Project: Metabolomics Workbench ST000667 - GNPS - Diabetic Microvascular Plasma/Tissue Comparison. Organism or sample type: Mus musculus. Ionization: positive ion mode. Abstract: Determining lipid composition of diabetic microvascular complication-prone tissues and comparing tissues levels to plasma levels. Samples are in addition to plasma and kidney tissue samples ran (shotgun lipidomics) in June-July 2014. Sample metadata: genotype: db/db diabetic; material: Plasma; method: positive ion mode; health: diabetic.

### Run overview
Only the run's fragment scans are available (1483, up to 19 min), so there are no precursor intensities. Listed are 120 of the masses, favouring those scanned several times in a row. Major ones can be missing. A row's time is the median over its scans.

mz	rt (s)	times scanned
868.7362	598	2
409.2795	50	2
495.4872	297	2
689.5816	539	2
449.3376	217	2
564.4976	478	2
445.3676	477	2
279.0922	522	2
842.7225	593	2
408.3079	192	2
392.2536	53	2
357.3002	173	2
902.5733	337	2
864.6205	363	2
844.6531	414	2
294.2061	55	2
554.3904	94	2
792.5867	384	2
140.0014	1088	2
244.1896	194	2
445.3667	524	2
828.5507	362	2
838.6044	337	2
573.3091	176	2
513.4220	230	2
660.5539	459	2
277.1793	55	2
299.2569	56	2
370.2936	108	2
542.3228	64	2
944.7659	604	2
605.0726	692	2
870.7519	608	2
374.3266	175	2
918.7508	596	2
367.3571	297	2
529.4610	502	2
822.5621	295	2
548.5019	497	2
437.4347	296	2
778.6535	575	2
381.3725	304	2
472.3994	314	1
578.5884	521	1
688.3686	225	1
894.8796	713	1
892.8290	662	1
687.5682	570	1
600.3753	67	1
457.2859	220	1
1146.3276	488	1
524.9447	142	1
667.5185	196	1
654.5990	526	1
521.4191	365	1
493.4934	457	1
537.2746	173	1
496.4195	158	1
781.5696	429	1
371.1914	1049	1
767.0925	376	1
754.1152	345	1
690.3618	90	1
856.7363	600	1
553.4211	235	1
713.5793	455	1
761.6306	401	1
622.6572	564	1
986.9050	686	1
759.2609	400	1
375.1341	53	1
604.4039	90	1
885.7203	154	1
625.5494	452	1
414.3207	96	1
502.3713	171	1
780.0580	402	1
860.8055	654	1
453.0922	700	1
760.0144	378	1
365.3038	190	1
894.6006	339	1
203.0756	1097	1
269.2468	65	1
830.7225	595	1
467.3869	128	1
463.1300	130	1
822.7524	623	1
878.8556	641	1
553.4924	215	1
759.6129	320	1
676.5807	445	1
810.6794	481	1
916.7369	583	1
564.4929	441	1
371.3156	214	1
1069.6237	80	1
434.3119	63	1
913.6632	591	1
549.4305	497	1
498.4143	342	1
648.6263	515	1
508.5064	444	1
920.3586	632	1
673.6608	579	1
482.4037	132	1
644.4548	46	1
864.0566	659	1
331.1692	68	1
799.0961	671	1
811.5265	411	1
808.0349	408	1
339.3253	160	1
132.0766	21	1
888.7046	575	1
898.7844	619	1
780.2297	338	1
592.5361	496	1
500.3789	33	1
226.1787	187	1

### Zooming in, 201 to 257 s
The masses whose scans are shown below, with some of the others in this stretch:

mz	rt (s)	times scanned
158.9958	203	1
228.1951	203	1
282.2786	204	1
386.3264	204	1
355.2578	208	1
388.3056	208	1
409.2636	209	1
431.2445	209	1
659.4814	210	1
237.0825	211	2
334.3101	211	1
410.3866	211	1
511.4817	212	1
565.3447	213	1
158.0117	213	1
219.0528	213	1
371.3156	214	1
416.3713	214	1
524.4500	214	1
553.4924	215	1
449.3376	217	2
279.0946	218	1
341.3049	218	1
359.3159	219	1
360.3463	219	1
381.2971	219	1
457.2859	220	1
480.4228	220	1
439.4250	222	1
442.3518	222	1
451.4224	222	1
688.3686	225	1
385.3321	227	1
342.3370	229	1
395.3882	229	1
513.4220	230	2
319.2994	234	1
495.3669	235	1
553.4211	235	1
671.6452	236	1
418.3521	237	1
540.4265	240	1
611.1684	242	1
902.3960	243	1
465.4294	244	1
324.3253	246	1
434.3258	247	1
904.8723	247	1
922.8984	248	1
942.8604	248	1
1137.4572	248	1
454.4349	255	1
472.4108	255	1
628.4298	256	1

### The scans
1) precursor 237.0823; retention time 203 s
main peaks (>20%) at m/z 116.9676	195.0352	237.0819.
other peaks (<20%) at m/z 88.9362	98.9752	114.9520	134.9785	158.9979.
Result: Likely inorganic or metal-containing ion. Estimated probability 0.93.

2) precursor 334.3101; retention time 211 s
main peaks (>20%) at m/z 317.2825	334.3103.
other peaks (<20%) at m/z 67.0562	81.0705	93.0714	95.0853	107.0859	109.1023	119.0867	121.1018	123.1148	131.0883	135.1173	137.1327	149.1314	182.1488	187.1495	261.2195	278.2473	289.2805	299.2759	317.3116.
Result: Tentative composition C22H40NO+. A better scan would help confirm this. Estimated probability 0.85.
Annotated peaks: 81.0705: C6H9+; 95.0853: C7H11+; 107.0859: C8H11+; 121.1018: C9H13+; 135.1173: C10H15+; 137.1327: C10H17+; 278.2473: C18H32NO+ loss of C4H8; 317.2825: C22H37O+ loss of NH3; 334.3103: C22H40NO+ precursor

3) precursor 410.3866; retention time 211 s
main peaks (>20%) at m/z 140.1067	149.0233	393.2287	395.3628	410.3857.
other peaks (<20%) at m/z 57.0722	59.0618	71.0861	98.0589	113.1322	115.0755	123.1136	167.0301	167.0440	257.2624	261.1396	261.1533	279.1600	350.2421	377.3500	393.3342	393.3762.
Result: Low-mass fragments fit 113.1322 C8H17+, 71.0861 C5H11+. No confident formula. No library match.

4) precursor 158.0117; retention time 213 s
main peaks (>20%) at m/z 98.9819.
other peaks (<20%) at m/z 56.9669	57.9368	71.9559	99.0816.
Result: Likely inorganic or metal-containing ion. Estimated probability 0.80.

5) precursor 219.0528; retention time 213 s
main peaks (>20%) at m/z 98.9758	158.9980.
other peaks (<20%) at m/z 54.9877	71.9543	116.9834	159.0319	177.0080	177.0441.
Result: Likely metal adduct ion. Estimated probability 0.60.

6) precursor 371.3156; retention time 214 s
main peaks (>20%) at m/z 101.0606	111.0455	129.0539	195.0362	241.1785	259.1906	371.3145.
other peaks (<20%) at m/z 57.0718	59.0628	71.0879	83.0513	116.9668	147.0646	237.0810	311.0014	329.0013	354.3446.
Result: [M+H]+ of C22H42O4; best candidate, uncertain: Di(2-ethylhexyl) adipate, CCCCC(CC)COC(=O)CCCCC(=O)OCC(CC)CCCC. Estimated probability 0.53. Likely class: Fatty Acyls.
Structure candidates for C22H42O4 [M+H]+, most likely first: Di(2-ethylhexyl) adipate, CCCCC(CC)COC(=O)CCCCC(=O)OCC(CC)CCCC (0.53); Dioctyl adipate, CCCCCCCCOC(=O)CCCCC(=O)OCCCCCCCC (0.05); something else (0.42)
Annotated peaks: 101.0606: C5H9O2+; 129.0539: C6H9O3+; 147.0646: C6H11O4+; 241.1785: C14H25O3+; 259.1906: C14H27O4+; 371.3145: C22H43O4+ precursor

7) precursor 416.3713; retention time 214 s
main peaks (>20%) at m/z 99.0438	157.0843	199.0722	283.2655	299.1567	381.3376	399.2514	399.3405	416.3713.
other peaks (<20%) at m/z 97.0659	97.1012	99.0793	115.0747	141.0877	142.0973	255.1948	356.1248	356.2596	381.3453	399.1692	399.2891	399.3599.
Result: Low-mass fragments fit 97.1012 C7H13+, 97.0659 C6H9O+. No confident formula. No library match.

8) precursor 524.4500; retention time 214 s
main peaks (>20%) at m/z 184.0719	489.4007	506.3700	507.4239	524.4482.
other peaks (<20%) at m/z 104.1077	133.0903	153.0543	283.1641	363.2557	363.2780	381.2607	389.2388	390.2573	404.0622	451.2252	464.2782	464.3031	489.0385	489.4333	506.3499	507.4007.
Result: Mass differences fit NH3 to 507.4239. Low-mass fragments fit 104.1077 C5H14NO+. Commonly read as 104.1077 (choline), though other structures fit. No confident formula. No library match.

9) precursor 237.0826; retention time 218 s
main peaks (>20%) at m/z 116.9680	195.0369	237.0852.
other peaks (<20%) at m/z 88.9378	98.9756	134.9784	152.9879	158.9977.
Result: Likely inorganic or metal-containing ion. Estimated probability 0.93.

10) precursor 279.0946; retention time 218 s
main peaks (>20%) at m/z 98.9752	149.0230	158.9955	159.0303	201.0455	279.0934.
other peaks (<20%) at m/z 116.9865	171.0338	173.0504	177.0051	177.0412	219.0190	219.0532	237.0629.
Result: The ion is C18H16OP+. Much of the strong signal is not assigned to this ion.

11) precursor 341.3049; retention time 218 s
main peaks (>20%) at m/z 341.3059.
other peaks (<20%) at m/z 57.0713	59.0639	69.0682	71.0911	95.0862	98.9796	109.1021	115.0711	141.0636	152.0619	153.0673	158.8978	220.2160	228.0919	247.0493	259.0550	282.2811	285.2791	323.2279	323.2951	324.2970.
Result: Tentative composition C21H41O3+.

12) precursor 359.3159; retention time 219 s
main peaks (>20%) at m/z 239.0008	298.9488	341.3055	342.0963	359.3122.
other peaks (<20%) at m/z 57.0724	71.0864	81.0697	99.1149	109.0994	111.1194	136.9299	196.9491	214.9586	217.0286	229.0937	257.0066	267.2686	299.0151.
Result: Tentatively the lipid MG 18:0 (C21H42O4, [M+H]+). Much of the strong signal is not assigned to this ion.

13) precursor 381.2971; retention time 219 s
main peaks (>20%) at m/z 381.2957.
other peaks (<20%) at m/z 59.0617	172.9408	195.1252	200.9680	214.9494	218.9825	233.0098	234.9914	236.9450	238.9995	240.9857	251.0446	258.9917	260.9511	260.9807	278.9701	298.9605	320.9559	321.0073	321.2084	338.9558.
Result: Comes out with scan 12, and the two masses fit one molecule, C21H42O4, as [M+H]+ there and [M+Na]+ here. So this ion is probably C21H42NaO4+.

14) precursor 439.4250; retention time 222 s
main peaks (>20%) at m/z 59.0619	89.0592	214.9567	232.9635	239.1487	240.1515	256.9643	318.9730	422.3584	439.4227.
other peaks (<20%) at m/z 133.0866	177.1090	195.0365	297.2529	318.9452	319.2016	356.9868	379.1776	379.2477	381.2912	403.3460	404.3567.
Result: Low-mass fragments fit 133.0866 C6H13O3+, 89.0592 C4H9O2+. Commonly read as 133.0866 (polyethylene glycol unit), 89.0592 (polyethylene glycol unit), though other structures fit. No confident formula. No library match.

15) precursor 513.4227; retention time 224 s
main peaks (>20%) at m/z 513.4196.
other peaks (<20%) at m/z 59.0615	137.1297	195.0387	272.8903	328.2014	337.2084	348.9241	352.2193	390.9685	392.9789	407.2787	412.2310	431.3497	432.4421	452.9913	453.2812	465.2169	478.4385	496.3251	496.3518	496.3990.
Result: Mass differences fit NH3 to 496.3990. No confident formula. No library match.

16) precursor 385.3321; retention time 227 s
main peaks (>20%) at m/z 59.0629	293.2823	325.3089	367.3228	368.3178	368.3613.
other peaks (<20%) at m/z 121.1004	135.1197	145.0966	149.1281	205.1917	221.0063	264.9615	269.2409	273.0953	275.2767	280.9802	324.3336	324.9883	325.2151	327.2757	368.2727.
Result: Mass differences fit H2O to 367.3228. Low-mass fragments fit 149.1281 C6H17N2O2+, 145.0966 C6H13N2O2+. No confident formula. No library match.

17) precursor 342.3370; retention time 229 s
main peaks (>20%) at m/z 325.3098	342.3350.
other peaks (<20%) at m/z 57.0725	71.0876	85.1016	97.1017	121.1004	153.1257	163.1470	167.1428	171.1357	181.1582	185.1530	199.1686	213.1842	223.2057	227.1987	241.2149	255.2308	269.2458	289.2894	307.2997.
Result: The ion is C21H44NO2+. Estimated probability 0.99.
Structure candidates for C21H40O2 [M+NH4]+, most likely first: 10-[(1R,2S)-2-octylcyclopropyl]decanoic acid, CCCCCCCCC1CC1CCCCCCCCCC(=O)O (0.10); something else (0.90)
Annotated peaks: 85.1016: C6H13+; 97.1017: C7H13+; 121.1004: C9H13+; 167.1428: C11H19O+; 181.1582: C12H21O+; 185.1530: C11H21O2+; 199.1686: C12H23O2+; 213.1842: C13H25O2+; 241.2149: C15H29O2+; 255.2308: C16H31O2+ loss of C5H13N; 289.2894: C21H37+ loss of 2 H2O + NH3; 307.2997: C21H39O+ loss of H2O + NH3; 325.3098: C21H41O2+ loss of NH3; 342.3350: C21H44NO2+ precursor

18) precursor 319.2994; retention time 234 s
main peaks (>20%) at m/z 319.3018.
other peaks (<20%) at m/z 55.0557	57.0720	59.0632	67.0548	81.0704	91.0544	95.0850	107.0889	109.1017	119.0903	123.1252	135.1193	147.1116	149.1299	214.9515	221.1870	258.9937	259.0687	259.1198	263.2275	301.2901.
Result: The ion is C22H39O+. Estimated probability 0.99.
Structure candidates for C22H38O [M+H]+, most likely first: CC1CCC2(C)C(CCC3C2CCC2(C)C(C(C)O)CCC32)C1 (0.16); CCC1CCC2C(CCC3C2CCC2(C)C(C(C)O)CCC32)C1 (0.06); CC(C)OC1CCC2C3CCC4CCCCC4(C)C3CCC12C (0.04); something else (0.74)
Annotated peaks: 67.0548: C5H7+; 81.0704: C6H9+; 91.0544: C7H7+; 95.0850: C7H11+; 109.1017: C8H13+; 301.2901: C22H37+ loss of H2O; 319.3018: C22H39O+ precursor

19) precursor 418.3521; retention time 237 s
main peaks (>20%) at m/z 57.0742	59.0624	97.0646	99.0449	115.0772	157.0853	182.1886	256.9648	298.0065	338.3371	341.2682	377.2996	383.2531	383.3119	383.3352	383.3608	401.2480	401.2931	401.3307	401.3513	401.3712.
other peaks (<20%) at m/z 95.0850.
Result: Low-mass fragments fit 99.0449 C5H7O2+, 95.0850 C7H11+. No confident formula. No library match.

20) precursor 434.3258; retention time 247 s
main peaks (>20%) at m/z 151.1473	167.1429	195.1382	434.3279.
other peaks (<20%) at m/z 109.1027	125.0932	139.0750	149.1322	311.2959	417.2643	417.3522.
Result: The ion is C26H44NO4+. Estimated probability 0.98.
Annotated peaks: 139.0750: C8H11O2+; 149.1322: C11H17+; 151.1473: C11H19+; 167.1429: C11H19O+; 195.1382: C12H19O2+; 311.2959: C20H39O2+; 434.3279: C26H44NO4+ precursor

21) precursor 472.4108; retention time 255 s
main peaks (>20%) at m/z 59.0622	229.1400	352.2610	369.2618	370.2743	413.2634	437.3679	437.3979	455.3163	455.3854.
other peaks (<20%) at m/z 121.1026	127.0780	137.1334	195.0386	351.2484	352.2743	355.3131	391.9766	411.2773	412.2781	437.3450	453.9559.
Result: Mass differences fit NH3 to 455.3854. Low-mass fragments fit 137.1334 C10H17+. No confident formula. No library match.

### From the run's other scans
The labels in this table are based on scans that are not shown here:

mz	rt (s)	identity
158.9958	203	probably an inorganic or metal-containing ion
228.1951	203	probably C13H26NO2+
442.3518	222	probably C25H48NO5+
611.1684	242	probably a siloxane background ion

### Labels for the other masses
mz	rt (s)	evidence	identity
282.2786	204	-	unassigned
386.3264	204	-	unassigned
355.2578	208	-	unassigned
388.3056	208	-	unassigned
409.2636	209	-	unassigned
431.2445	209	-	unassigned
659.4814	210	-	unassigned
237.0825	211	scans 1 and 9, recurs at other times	probably an inorganic or metal-containing ion (perhaps background, or a peak's tail)
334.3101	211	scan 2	tentatively C22H40NO+
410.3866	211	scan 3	unassigned
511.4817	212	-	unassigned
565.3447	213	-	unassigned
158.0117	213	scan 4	probably an inorganic or metal-containing ion
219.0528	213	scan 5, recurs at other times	probably a metal adduct ion (perhaps background, or a peak's tail)
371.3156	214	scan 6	tentatively Di(2-ethylhexyl) adipate, C22H42O4 [M+H]+, usually a lab contaminant
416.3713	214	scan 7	unassigned
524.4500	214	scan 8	unassigned
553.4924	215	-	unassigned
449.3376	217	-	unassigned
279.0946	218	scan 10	probably C18H16OP+ (the spectrum may be mixed)
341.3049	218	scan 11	tentatively C21H41O3+
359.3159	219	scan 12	tentatively MG 18:0, C21H42O4 [M+H]+ (the spectrum may be mixed)
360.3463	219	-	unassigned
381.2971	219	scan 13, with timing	probably [M+Na]+ of the molecule that gives 359.3159 (tentatively MG 18:0)
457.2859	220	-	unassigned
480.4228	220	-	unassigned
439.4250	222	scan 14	unassigned
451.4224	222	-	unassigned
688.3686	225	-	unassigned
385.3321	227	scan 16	unassigned
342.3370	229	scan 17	C21H44NO2+
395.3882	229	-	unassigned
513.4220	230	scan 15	unassigned
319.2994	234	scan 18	C22H39O+
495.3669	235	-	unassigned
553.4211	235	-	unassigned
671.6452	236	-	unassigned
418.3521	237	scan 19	unassigned
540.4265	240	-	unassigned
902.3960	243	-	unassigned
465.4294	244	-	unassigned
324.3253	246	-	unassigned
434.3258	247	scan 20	C26H44NO4+
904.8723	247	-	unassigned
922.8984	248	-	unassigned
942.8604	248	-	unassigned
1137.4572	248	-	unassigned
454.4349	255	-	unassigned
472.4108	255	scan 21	unassigned
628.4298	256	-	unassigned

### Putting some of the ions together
- At 219 s, 2 masses probably come from one molecule, tentatively MG 18:0 (C21H42O4): 359.3159 [M+H]+ and 381.2971 [M+Na]+.